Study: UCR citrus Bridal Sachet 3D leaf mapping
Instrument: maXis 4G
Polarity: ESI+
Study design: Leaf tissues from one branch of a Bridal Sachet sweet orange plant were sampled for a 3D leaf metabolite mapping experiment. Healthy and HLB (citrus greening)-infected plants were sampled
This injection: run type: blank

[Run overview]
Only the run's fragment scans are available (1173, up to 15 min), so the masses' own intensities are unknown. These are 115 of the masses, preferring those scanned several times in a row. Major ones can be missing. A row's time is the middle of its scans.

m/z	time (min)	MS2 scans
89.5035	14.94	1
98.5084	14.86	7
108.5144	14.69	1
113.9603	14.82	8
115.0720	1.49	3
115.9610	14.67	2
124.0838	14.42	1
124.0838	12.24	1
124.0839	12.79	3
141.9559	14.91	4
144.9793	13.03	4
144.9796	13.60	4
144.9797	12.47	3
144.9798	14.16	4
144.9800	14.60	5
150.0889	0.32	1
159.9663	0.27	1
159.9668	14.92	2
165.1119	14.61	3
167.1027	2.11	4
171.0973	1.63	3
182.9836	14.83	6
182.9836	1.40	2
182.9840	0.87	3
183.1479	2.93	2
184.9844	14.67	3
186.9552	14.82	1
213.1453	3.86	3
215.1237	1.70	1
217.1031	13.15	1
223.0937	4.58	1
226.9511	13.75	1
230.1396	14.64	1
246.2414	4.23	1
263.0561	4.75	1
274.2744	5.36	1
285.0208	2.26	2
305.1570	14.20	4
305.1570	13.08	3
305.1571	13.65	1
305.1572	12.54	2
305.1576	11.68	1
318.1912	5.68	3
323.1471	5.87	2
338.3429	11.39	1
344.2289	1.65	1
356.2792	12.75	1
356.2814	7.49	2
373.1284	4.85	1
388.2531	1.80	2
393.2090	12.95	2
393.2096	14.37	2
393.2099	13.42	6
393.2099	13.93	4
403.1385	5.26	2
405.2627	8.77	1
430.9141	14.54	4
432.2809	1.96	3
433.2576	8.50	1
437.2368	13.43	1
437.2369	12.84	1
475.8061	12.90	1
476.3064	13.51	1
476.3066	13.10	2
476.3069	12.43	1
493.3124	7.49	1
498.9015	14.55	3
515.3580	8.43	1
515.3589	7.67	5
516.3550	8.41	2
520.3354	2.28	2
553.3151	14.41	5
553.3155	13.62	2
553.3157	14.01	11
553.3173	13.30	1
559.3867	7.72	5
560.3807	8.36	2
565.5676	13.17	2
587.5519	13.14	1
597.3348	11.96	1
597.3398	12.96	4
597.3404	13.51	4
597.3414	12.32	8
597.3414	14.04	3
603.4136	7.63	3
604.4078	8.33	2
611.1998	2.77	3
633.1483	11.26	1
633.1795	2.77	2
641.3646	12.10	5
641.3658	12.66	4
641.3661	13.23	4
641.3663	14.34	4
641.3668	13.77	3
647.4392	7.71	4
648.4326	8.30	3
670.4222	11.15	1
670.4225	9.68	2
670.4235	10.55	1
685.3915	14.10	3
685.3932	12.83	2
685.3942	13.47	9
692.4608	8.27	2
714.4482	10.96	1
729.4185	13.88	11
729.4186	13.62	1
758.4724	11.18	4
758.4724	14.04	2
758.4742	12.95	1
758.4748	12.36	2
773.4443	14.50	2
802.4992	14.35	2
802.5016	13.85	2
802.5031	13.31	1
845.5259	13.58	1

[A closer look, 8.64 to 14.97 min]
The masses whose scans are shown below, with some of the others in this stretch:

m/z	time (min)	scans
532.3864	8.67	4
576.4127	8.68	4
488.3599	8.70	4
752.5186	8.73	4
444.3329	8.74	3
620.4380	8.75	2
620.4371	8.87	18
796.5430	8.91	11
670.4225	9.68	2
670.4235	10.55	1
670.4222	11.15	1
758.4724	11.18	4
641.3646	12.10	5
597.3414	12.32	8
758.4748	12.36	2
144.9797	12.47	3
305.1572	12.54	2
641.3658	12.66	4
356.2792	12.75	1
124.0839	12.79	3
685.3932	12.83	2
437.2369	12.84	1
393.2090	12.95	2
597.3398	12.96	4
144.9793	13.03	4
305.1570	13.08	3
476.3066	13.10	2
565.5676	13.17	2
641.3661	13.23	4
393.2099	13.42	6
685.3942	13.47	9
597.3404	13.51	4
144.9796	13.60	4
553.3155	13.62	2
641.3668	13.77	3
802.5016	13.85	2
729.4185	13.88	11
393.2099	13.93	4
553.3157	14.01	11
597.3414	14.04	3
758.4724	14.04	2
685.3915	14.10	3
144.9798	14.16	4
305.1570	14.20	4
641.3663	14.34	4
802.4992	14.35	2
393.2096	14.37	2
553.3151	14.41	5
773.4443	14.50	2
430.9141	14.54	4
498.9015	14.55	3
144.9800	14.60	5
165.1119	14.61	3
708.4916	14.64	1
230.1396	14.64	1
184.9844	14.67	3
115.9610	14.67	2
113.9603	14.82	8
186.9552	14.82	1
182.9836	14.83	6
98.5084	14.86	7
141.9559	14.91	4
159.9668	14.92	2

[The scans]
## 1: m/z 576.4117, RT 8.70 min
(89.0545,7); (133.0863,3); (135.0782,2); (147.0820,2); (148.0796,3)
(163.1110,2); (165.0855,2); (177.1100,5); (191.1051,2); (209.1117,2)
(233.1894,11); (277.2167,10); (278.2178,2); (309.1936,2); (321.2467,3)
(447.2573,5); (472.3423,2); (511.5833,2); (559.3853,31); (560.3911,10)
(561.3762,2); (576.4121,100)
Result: [M+NH4]+ of C30H54O9, probably Anapoe-X-114, CC(C)(C)CC(C)(C)c1ccc(OCCOCCOCCOCCOCCOCCOCCOCCO)cc1. Confidence 0.72. Likely class: Benzene and substituted derivatives.
Annotated peaks: 163.1110 C11H15O+ | 191.1051 C12H15O2+ | 447.2573 C22H39O9+ | 472.3423 C29H46NO4+ | 559.3853 C30H55O9+ loss of NH3 | 576.4121 C30H58NO9+ precursor
Candidates for C30H54O9 [M+NH4]+, with the chance of each: Anapoe-X-114, CC(C)(C)CC(C)(C)c1ccc(OCCOCCOCCOCCOCCOCCOCCOCCO)cc1 (72%) | CCCCCCCCc1ccc(OCCOCCOCCOCCOCCOCCOCCOCCO)cc1 (4%) | none of these (24%)

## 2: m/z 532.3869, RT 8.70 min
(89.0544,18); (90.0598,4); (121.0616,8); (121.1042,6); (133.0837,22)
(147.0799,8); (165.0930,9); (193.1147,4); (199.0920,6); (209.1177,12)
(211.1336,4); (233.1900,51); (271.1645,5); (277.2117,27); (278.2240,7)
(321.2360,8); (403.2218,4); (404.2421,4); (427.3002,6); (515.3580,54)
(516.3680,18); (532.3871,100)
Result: [M+NH4]+ of C28H50O8, probably CC(C)(C)CC(C)(C)c1ccc(OCCOCCOCCOCCOCCOCCOCCO)cc1. Confidence 0.72. Likely class: Benzene and substituted derivatives.
Annotated peaks: 147.0799 C10H11O+ | 209.1177 C12H17O3+ | 211.1336 C12H19O3+ | 427.3002 C24H43O6+ | 515.3580 C28H51O8+ loss of NH3 | 532.3871 C28H54NO8+ precursor
Candidates for C28H50O8 [M+NH4]+, with the chance of each: CC(C)(C)CC(C)(C)c1ccc(OCCOCCOCCOCCOCCOCCOCCO)cc1 (72%) | CCCCCC(C)(C)c1ccc(OCCOCCOCCOCCOCCOCCOCCO)cc1 (4%) | none of these (24%)

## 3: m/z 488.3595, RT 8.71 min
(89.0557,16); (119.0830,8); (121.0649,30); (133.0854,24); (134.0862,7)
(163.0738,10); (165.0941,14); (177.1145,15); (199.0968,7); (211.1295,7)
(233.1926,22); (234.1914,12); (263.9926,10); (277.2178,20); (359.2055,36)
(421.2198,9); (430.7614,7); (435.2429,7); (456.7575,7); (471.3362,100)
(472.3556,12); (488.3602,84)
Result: Ion formula C26H50NO7+; adduct and structure open. A better scan would help confirm this.

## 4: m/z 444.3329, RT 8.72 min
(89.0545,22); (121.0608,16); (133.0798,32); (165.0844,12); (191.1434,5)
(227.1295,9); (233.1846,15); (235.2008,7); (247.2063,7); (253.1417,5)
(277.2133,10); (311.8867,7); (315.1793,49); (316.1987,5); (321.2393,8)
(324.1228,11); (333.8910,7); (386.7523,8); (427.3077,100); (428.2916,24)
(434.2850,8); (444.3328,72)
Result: [M+NH4]+ of C24H42O6, probably CC(C)(C)CC(C)(C)c1ccc(OCCOCCOCCOCCOCCO)cc1. Confidence 0.73. Likely class: Benzene and substituted derivatives. A better scan would help confirm this.
Annotated peaks: 191.1434 C13H19O+ | 315.1793 C16H27O6+ | 427.3077 C24H43O6+ loss of NH3 | 444.3328 C24H46NO6+ precursor
Candidates for C24H42O6 [M+NH4]+, with the chance of each: CC(C)(C)CC(C)(C)c1ccc(OCCOCCOCCOCCOCCO)cc1 (73%) | none of these (27%)

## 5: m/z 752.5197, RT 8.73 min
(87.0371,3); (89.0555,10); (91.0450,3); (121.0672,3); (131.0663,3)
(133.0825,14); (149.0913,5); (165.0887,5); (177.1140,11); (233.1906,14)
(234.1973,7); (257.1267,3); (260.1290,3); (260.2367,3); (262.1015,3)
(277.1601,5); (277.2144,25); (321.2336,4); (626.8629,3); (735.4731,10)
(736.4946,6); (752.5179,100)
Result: Ion formula C38H74NO13+; adduct and structure open. A better scan would help confirm this. Confidence 0.97.
Annotated peaks: 260.1290 C15H18NO3+ | 260.2367 C18H30N+ | 277.1601 C20H21O+ | 752.5179 C38H74NO13+ precursor

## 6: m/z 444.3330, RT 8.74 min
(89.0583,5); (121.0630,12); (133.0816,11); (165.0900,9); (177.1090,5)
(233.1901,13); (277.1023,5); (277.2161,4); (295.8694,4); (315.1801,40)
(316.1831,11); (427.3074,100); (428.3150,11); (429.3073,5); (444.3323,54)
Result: [M+NH4]+ of C24H42O6, probably CC(C)(C)CC(C)(C)c1ccc(OCCOCCOCCOCCOCCO)cc1. Confidence 0.73. Likely class: Benzene and substituted derivatives. A better scan would help confirm this.
Annotated peaks: 315.1801 C16H27O6+ | 427.3074 C24H43O6+ loss of NH3 | 444.3323 C24H46NO6+ precursor
Candidates for C24H42O6 [M+NH4]+, with the chance of each: CC(C)(C)CC(C)(C)c1ccc(OCCOCCOCCOCCOCCO)cc1 (73%) | none of these (27%)

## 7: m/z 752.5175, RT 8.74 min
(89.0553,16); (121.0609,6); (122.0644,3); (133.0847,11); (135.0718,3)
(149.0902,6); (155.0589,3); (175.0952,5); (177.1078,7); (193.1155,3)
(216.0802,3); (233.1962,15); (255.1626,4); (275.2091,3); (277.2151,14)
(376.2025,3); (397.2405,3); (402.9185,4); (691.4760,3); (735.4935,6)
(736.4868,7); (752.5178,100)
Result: Ion formula probably C38H74NO13+. A better scan would help confirm this.

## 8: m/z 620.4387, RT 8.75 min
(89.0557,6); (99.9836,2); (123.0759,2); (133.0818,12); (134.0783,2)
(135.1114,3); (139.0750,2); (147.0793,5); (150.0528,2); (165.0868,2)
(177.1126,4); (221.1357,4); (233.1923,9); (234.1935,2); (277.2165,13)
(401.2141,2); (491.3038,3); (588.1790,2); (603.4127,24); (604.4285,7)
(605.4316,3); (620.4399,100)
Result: Likely formula C32H58O10 ([M+NH4]+, ion C32H62NO10+). Confidence 0.74. Likely class: Phenol ethers.
Annotated peaks: 139.0750 C8H11O2+ | 147.0793 C10H11O+ | 221.1357 C10H21O5+ | 603.4127 C32H59O10+ loss of NH3 | 620.4399 C32H62NO10+ precursor
Candidates for C32H58O10 [M+NH4]+, with the chance of each: CCCCCCCCc1ccc(OCCOCCOCCOCCOCCOCCOCCOCCOCCO)cc1 (45%) | CC(C)CCCCCc1ccc(OCCOCCOCCOCCOCCOCCOCCOCCOCCO)cc1 (12%) | CCCCCCCCc1ccccc1OCCOCCOCCOCCOCCOCCOCCOCCOCCO (4%) | none of these (39%)

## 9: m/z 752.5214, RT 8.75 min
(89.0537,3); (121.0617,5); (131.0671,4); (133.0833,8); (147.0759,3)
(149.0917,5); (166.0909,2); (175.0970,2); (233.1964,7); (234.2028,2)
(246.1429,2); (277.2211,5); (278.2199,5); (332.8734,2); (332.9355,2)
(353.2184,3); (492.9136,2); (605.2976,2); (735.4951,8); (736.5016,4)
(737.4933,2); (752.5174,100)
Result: Ion formula probably C38H74NO13+. A better scan would help confirm this.

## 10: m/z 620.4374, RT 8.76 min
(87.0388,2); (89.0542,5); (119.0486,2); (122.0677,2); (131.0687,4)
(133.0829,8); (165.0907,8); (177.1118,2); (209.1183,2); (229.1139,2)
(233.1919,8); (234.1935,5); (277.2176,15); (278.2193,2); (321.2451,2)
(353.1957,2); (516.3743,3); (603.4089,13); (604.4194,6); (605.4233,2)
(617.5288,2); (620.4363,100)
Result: Tentatively Igepal CA, CC(C)(C)CC(C)(C)c1ccc(OCCOCCOCCOCCOCCOCCOCCOCCOCCO)cc1 (C32H58O10, [M+NH4]+). Confidence 0.54. Likely class: Benzene and substituted derivatives.
Annotated peaks: 119.0486 C8H7O+ | 131.0687 C6H11O3+ | 209.1183 C12H17O3+ | 603.4089 C32H59O10+ loss of NH3 | 620.4363 C32H62NO10+ precursor
Candidates for C32H58O10 [M+NH4]+, with the chance of each: Igepal CA, CC(C)(C)CC(C)(C)c1ccc(OCCOCCOCCOCCOCCOCCOCCOCCOCCO)cc1 (54%) | CCCCCCCCc1ccc(OCCOCCOCCOCCOCCOCCOCCOCCOCCO)cc1 (13%) | none of these (33%)

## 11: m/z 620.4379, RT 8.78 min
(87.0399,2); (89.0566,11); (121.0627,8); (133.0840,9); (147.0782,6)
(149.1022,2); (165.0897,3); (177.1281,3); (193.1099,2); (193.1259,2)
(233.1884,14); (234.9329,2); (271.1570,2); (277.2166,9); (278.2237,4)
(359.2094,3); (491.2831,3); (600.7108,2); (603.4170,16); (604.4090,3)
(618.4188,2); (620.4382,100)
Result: Ion formula probably C32H62NO10+.

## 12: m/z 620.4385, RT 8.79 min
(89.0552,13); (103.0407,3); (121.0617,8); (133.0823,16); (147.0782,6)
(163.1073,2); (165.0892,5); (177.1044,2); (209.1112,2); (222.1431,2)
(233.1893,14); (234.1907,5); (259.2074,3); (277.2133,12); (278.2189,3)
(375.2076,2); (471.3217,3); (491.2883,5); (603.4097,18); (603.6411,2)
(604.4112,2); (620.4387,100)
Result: Ion formula C32H62NO10+; adduct and structure open. A better scan would help confirm this.

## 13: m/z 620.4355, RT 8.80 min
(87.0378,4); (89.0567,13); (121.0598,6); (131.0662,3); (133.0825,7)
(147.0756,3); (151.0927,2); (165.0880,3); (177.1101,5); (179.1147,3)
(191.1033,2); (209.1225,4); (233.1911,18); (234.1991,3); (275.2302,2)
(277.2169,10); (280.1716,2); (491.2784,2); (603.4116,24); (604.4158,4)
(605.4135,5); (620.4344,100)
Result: Likely formula C32H58O10 ([M+NH4]+, ion C32H62NO10+). Confidence 0.77. Likely class: Phenol ethers.
Annotated peaks: 491.2784 C24H43O10+ | 603.4116 C32H59O10+ loss of NH3 | 620.4344 C32H62NO10+ precursor
Candidates for C32H58O10 [M+NH4]+, with the chance of each: CCCCCCCCc1ccc(OCCOCCOCCOCCOCCOCCOCCOCCOCCO)cc1 (38%) | CC(C)CCCCCc1ccc(OCCOCCOCCOCCOCCOCCOCCOCCOCCO)cc1 (10%) | none of these (52%)

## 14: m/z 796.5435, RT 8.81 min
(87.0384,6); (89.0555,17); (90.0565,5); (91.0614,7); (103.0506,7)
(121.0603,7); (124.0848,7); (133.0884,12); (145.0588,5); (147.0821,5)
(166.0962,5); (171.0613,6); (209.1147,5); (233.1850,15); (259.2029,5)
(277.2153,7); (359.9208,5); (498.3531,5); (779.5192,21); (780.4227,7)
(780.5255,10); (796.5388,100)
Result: Ion formula probably C40H78NO14+. A better scan would help confirm this.

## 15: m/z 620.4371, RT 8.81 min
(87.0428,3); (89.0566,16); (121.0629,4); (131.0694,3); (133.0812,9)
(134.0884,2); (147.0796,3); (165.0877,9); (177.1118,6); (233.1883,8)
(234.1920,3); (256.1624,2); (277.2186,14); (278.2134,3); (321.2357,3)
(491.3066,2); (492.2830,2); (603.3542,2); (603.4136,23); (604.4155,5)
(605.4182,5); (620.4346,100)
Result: Likely formula C32H58O10 ([M+NH4]+, ion C32H62NO10+).

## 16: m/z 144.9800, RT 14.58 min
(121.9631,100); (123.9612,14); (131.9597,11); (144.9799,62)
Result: Reads as inorganic or metal-containing ion. A better scan would help confirm this. Confidence 0.55.

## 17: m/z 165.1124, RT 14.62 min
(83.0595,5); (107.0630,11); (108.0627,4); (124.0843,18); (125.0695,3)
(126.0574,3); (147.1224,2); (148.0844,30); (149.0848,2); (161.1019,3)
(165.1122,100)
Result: Ion formula C8H13N4+; adduct and structure open. A better scan would help confirm this.

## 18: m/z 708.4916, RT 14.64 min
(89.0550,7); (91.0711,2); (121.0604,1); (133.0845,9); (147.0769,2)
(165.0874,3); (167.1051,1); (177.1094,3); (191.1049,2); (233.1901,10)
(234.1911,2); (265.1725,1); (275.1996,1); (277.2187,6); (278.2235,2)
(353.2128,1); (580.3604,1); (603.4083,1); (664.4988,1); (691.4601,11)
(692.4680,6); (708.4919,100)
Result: Likely formula C36H66O12 ([M+NH4]+, ion C36H70NO12+). A better scan would help confirm this. Confidence 0.89.
Annotated peaks: 167.1051 C10H15O2+ | 191.1049 C12H15O2+ | 275.1996 C18H27O2+ | 603.4083 C32H59O10+ | 664.4988 C35H70NO10+ loss of CO2 | 691.4601 C36H67O12+ loss of NH3 | 708.4919 C36H70NO12+ precursor
Candidates for C36H66O12 [M+NH4]+, with the chance of each: Octoxynol-11, CC(C)(C)CC(C)(C)c1ccc(OCCOCCOCCOCCOCCOCCOCCOCCOCCOCCOCCO)cc1 (25%) | CCCCCCCCc1ccc(OCCOCCOCCOCCOCCOCCOCCOCCOCCOCCOCCO)cc1 (24%) | none of these (51%)

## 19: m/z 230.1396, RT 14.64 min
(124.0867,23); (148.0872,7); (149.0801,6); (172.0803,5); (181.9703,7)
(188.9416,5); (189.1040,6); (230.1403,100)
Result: Ion formula C12H16N5+; adduct and structure open. Confidence 0.98. Likely class: Diazines. A better scan would help confirm this.
Annotated peaks: 124.0867 C6H10N3+ | 148.0872 C8H10N3+ loss of C4H6N2 | 149.0801 C7H9N4+ loss of C5H7N | 230.1403 C12H16N5+ precursor

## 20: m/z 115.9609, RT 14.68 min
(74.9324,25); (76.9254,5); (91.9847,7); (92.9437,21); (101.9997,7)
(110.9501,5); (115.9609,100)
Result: Reads as inorganic or metal-containing ion. Confidence 0.80.

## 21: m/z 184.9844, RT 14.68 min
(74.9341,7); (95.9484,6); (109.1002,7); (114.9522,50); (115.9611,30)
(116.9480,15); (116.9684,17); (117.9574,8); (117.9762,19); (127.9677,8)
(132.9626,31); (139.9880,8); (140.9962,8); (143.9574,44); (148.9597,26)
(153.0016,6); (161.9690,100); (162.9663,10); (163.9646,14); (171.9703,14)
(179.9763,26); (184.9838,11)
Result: Reads as inorganic or metal-containing ion. Confidence 0.80.

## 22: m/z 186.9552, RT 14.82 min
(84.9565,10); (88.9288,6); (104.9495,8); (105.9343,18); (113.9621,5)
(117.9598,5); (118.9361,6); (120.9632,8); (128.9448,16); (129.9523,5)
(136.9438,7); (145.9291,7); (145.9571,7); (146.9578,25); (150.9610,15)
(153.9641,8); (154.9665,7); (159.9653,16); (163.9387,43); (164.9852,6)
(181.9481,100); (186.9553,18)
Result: Reads as inorganic or metal-containing ion. Confidence 0.80.

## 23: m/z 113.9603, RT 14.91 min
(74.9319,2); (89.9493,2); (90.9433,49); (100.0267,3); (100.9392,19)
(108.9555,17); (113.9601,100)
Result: Reads as inorganic or metal-containing ion. Confidence 0.80.

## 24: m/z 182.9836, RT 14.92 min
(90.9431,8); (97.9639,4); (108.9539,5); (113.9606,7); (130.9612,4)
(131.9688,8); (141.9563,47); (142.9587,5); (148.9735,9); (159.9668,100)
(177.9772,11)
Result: Reads as inorganic or metal-containing ion. Confidence 0.80.

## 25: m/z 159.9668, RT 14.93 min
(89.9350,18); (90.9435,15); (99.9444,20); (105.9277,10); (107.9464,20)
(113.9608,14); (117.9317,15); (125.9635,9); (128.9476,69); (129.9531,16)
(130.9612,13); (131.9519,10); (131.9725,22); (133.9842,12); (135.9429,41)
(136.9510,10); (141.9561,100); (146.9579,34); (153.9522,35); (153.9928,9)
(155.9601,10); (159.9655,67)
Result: Reads as inorganic or metal-containing ion. Confidence 0.80.

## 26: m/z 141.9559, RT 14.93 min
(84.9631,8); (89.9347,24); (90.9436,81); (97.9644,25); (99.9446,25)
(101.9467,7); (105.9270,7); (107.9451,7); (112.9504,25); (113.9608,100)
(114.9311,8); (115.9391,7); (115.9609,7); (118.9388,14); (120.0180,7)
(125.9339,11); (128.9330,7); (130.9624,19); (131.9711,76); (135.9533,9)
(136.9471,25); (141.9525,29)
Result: Reads as inorganic or metal-containing ion. Confidence 0.80.

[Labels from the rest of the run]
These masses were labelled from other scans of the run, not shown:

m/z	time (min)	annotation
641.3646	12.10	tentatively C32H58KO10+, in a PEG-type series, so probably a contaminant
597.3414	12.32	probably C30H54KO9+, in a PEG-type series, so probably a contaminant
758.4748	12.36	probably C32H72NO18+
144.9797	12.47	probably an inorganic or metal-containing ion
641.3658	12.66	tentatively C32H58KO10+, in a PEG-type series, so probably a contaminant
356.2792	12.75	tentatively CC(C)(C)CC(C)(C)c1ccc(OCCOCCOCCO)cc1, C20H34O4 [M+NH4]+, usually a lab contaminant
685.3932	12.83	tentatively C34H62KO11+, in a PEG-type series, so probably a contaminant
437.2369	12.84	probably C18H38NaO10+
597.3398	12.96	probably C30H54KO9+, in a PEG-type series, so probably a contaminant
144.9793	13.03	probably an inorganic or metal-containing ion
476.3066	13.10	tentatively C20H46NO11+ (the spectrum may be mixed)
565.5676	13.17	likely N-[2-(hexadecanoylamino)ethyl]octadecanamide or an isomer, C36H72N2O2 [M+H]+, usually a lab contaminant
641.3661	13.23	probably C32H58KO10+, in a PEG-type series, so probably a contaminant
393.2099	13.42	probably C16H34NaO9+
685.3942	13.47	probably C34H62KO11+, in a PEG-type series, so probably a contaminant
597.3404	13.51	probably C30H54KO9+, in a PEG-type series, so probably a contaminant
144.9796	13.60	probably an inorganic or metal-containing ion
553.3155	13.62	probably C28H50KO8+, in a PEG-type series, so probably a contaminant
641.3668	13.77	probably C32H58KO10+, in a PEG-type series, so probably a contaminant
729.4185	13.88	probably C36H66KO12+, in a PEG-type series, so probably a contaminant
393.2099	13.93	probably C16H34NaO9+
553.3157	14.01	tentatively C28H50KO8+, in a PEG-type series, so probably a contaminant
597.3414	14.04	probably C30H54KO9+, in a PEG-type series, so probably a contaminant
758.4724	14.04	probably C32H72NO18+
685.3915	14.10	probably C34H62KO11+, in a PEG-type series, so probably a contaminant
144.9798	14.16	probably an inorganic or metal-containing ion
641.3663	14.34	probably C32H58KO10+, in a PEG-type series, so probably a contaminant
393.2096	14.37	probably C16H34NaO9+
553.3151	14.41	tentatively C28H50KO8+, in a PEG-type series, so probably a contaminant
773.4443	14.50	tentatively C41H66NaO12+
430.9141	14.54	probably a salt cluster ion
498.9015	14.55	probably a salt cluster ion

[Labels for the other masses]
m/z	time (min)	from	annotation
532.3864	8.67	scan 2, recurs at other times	likely CC(C)(C)CC(C)(C)c1ccc(OCCOCCOCCOCCOCCOCCOCCO)cc1, C28H50O8 [M+NH4]+, usually a lab contaminant (perhaps background, or a peak's tail)
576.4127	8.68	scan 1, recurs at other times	likely Anapoe-X-114, C30H54O9 [M+NH4]+, usually a lab contaminant (perhaps background, or a peak's tail)
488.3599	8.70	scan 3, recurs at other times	probably C26H50NO7+ (perhaps background, or a peak's tail)
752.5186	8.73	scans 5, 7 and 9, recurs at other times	probably C38H74NO13+ (perhaps background, or a peak's tail)
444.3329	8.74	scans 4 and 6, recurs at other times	likely CC(C)(C)CC(C)(C)c1ccc(OCCOCCOCCOCCOCCO)cc1, C24H42O6 [M+NH4]+, usually a lab contaminant (perhaps background, or a peak's tail)
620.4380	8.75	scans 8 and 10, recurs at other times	tentatively Igepal CA, C32H58O10 [M+NH4]+, usually a lab contaminant (perhaps background, or a peak's tail)
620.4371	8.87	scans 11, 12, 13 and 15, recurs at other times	probably C32H58O10 [M+NH4]+ (perhaps background, or a peak's tail)
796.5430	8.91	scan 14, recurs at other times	tentatively C40H78NO14+ (perhaps background, or a peak's tail)
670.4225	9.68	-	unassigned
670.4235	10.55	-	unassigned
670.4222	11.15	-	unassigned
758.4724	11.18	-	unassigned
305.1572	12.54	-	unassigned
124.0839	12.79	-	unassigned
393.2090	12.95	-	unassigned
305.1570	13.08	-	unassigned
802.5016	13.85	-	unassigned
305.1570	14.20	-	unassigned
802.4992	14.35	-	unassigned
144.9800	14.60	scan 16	probably an inorganic or metal-containing ion
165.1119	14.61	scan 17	probably C8H13N4+
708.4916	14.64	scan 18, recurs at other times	probably C36H66O12 [M+NH4]+ (perhaps background, or a peak's tail)
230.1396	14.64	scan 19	probably C12H16N5+
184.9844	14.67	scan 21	probably an inorganic or metal-containing ion
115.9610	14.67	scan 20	probably an inorganic or metal-containing ion
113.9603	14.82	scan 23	probably an inorganic or metal-containing ion
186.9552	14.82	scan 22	probably an inorganic or metal-containing ion
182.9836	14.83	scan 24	probably an inorganic or metal-containing ion
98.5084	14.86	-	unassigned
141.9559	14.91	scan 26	probably an inorganic or metal-containing ion
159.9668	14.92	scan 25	probably an inorganic or metal-containing ion